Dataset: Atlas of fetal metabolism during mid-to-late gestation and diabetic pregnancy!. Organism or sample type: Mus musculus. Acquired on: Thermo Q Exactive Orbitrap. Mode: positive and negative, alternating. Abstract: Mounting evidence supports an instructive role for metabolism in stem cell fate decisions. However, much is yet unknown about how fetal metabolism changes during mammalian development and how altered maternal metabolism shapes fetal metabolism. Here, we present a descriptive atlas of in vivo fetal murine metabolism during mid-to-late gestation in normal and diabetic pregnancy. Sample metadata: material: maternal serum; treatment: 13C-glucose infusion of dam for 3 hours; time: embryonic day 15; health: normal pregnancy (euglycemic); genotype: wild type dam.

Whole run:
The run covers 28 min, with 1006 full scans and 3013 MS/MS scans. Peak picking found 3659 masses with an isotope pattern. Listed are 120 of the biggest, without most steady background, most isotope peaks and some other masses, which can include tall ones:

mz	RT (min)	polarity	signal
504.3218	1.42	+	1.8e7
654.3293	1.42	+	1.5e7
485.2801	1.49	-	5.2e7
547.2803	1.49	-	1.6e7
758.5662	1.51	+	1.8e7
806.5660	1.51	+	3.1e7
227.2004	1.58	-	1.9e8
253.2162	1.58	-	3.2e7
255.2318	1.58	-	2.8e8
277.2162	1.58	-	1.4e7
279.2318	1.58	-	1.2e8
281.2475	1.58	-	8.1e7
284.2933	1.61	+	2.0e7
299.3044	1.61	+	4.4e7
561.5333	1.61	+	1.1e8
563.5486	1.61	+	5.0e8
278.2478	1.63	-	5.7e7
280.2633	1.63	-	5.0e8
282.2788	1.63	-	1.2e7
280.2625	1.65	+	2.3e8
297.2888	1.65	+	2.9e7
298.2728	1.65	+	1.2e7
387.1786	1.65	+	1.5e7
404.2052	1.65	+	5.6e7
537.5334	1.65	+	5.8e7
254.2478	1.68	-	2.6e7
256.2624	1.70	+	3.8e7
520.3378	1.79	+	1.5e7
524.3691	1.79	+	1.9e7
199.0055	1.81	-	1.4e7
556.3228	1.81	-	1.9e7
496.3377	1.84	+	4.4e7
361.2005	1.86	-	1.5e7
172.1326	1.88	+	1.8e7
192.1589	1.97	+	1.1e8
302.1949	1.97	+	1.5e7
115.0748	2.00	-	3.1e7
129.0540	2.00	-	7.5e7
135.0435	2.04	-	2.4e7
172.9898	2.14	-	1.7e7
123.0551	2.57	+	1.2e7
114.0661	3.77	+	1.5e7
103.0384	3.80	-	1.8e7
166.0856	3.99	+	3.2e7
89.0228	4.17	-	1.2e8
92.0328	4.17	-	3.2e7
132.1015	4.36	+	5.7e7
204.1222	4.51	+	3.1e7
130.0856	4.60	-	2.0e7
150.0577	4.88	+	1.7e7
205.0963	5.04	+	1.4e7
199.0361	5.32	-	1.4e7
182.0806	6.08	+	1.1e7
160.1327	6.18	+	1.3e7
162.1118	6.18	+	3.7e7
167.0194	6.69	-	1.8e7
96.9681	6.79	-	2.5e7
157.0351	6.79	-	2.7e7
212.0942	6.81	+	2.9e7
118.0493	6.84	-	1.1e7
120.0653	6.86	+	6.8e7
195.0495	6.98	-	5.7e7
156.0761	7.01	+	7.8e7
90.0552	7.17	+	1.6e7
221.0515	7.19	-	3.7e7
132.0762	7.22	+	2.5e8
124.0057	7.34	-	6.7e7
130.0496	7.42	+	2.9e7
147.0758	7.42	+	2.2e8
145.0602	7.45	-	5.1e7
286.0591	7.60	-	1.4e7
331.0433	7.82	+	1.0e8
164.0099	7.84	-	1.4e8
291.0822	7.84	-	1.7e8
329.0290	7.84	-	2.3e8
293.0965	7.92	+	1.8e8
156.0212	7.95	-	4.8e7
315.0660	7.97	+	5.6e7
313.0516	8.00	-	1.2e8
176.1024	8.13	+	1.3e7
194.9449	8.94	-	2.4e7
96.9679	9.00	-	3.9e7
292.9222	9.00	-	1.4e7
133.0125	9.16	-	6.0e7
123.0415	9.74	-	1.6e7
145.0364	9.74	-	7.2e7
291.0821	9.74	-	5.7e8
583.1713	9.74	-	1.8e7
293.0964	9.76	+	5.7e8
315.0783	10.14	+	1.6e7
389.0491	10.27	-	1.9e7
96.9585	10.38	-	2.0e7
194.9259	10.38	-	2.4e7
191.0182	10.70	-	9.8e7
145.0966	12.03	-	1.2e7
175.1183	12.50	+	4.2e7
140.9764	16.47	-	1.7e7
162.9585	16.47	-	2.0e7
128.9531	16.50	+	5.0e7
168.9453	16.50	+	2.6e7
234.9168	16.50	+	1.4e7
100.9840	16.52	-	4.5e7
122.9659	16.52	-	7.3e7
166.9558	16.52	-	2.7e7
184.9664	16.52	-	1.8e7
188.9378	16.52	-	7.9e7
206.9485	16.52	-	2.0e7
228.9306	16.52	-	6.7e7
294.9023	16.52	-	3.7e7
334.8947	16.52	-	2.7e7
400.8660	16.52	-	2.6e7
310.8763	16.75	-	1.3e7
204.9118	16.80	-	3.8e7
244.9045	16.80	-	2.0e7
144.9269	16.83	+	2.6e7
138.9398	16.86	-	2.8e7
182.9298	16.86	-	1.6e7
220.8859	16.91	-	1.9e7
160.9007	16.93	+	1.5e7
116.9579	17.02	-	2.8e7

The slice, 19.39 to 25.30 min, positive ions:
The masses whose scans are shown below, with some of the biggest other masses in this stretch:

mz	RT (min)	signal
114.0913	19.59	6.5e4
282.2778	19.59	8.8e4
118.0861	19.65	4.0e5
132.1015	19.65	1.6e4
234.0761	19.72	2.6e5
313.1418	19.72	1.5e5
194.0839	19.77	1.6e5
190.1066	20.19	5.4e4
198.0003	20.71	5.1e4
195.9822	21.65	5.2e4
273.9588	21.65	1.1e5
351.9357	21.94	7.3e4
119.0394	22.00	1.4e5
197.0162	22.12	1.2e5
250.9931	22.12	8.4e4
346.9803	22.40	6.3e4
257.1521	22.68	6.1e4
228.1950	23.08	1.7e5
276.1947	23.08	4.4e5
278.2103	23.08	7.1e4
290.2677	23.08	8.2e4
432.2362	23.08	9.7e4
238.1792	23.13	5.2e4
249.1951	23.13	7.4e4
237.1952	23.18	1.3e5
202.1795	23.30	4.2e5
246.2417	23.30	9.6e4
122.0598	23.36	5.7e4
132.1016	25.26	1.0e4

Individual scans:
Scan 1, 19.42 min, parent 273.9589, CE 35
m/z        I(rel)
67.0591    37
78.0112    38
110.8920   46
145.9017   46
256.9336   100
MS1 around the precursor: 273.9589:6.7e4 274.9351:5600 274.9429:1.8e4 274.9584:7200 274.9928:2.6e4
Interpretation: Tentative composition C6H5KNO9+. A better scan would help confirm this.

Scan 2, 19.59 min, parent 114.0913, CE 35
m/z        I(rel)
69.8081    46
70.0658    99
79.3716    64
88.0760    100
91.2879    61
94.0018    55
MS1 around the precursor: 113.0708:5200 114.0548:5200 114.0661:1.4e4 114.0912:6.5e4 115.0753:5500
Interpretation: Ion formula C6H12NO+; adduct and structure open. Some main peaks are unassigned, so the spectrum may be mixed.

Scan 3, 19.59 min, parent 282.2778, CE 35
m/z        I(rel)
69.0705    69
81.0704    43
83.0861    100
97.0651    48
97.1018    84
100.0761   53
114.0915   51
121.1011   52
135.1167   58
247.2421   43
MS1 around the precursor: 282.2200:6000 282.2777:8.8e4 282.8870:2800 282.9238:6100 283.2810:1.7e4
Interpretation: C18H36NO+; most likely C18H35NO as [M+H]+. No structure assigned. (p = 0.73). Likely class: Fatty Acyls.
Annotated peaks:
- 69.0705 = C5H9+
- 81.0704 = C6H9+
- 83.0861 = C6H11+
- 97.0651 = C6H9O+
- 97.1018 = C7H13+
- 100.0761 = C5H10NO+
- 114.0915 = C6H12NO+
- 121.1011 = C9H13+
- 135.1167 = C10H15+
- 247.2421 = C18H31+

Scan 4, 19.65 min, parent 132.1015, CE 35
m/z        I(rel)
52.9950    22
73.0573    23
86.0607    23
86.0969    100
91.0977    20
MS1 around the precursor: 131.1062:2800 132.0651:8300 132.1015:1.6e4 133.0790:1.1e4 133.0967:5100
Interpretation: C6H14NO2+; most likely C6H13NO2 as [M+H]+. No structure assigned. (p = 0.77). Likely class: Carboxylic acids and derivatives.
Annotated peaks:
- 86.0607 = C4H8NO+
- 86.0969 = C5H12N+
Ranked candidates for C6H13NO2 [M+H]+:
- 19% Leucine, CC(C)CC(N)C(=O)O
- 4% Isoleucine, CCC(C)C(N)C(=O)O
- 77% something else

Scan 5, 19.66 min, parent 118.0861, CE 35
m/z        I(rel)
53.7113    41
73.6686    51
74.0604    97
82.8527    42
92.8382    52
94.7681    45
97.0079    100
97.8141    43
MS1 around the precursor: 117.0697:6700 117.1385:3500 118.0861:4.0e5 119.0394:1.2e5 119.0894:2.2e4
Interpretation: Ion formula C5H12NO2+; adduct and structure open. A better scan would help confirm this. Some main peaks are unassigned, so the spectrum may be mixed.

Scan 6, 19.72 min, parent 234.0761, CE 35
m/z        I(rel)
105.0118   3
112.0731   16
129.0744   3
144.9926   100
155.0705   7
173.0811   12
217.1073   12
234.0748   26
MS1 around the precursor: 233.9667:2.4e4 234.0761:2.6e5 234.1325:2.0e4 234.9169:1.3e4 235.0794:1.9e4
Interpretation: [M+Na]+ of C7H17NO4S; best candidate, uncertain: C[N+](C)(CCO)CCCS(=O)(=O)[O-]. (p = 0.59). Likely class: Organic sulfonic acids and derivatives.
Annotated peaks:
- 112.0731 = C4H11NNaO+
- 144.9926 = C3H6NaO3S+
- 234.0748 = C7H17NNaO4S+ precursor
Ranked candidates for C7H17NO4S [M+Na]+:
- 59% C[N+](C)(CCO)CCCS(=O)(=O)[O-]
- 41% something else

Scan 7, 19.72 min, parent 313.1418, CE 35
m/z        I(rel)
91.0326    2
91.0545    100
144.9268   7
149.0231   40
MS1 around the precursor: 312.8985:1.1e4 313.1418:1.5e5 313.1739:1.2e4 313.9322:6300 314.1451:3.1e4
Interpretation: Likely Benzyl butyl phthalate, CCCCOC(=O)c1ccccc1C(=O)OCc1ccccc1 or a close isomer (C19H20O4, [M+H]+). (p = 0.86). Likely class: Benzene and substituted derivatives.
Annotated peaks:
- 91.0545 = C7H7+
- 149.0231 = C8H5O3+

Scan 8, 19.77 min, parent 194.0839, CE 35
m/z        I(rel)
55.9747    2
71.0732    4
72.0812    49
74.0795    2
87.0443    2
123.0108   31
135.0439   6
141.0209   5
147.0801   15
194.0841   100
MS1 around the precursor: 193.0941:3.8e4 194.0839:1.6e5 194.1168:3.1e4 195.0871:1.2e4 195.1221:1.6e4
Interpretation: Tentative composition C7H16NO3S+. (p = 0.77).
Annotated peaks:
- 72.0812 = C4H10N+
- 123.0108 = C3H7O3S+
- 194.0841 = C7H16NO3S+ precursor

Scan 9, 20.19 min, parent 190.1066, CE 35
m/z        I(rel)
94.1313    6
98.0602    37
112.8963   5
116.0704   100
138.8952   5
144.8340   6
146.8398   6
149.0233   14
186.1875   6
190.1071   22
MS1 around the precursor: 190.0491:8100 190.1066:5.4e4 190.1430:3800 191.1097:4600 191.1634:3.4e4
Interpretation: Ion formula C8H16NO4+; adduct and structure open. (p = 0.98). Likely class: Carboxylic acids and derivatives. A better scan would help confirm this.
Annotated peaks:
- 98.0602 = C5H8NO+
- 116.0704 = C5H10NO2+
- 190.1071 = C8H16NO4+ precursor

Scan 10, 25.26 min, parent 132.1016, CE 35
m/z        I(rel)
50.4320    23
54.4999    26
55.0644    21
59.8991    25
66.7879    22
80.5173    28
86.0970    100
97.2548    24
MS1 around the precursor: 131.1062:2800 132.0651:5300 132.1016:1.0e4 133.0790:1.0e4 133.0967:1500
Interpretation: C6H14NO2+; most likely C6H13NO2 as [M+H]+. No structure assigned. Some main peaks are unassigned, so the spectrum may be mixed.

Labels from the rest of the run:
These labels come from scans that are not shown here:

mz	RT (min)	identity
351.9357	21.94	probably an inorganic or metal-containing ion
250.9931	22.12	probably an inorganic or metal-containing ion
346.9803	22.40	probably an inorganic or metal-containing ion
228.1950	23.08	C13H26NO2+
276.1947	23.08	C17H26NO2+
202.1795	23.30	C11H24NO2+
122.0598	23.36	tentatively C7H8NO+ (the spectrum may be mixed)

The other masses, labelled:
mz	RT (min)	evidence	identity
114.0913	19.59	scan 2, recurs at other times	probably C6H12NO+ (the spectrum may be mixed) (perhaps background, or a peak's tail)
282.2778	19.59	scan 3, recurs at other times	probably C18H35NO [M+H]+ (perhaps background, or a peak's tail)
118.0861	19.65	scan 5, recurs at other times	probably C5H12NO2+ (the spectrum may be mixed) (perhaps background, or a peak's tail)
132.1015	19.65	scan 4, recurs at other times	probably C6H13NO2 [M+H]+ (perhaps background, or a peak's tail)
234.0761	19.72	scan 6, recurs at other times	tentatively C[N+](C)(CCO)CCCS(=O)(=O)[O-], C7H17NO4S [M+Na]+, usually a lab contaminant (perhaps background, or a peak's tail)
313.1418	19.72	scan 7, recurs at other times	likely Benzyl butyl phthalate or an isomer, C19H20O4 [M+H]+, usually a lab contaminant (perhaps background, or a peak's tail)
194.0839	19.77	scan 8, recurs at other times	tentatively C7H16NO3S+ (perhaps background, or a peak's tail)
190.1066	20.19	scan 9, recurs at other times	probably C8H16NO4+ (perhaps background, or a peak's tail)
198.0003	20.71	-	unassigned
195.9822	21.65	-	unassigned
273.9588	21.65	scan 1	tentatively C6H5KNO9+
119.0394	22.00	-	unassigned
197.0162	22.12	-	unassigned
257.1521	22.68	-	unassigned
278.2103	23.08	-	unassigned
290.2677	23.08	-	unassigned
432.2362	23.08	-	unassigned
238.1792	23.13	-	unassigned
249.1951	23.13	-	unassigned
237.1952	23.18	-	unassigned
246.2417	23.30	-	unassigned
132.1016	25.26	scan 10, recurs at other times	probably C6H13NO2 [M+H]+ (the spectrum may be mixed) (perhaps background, or a peak's tail)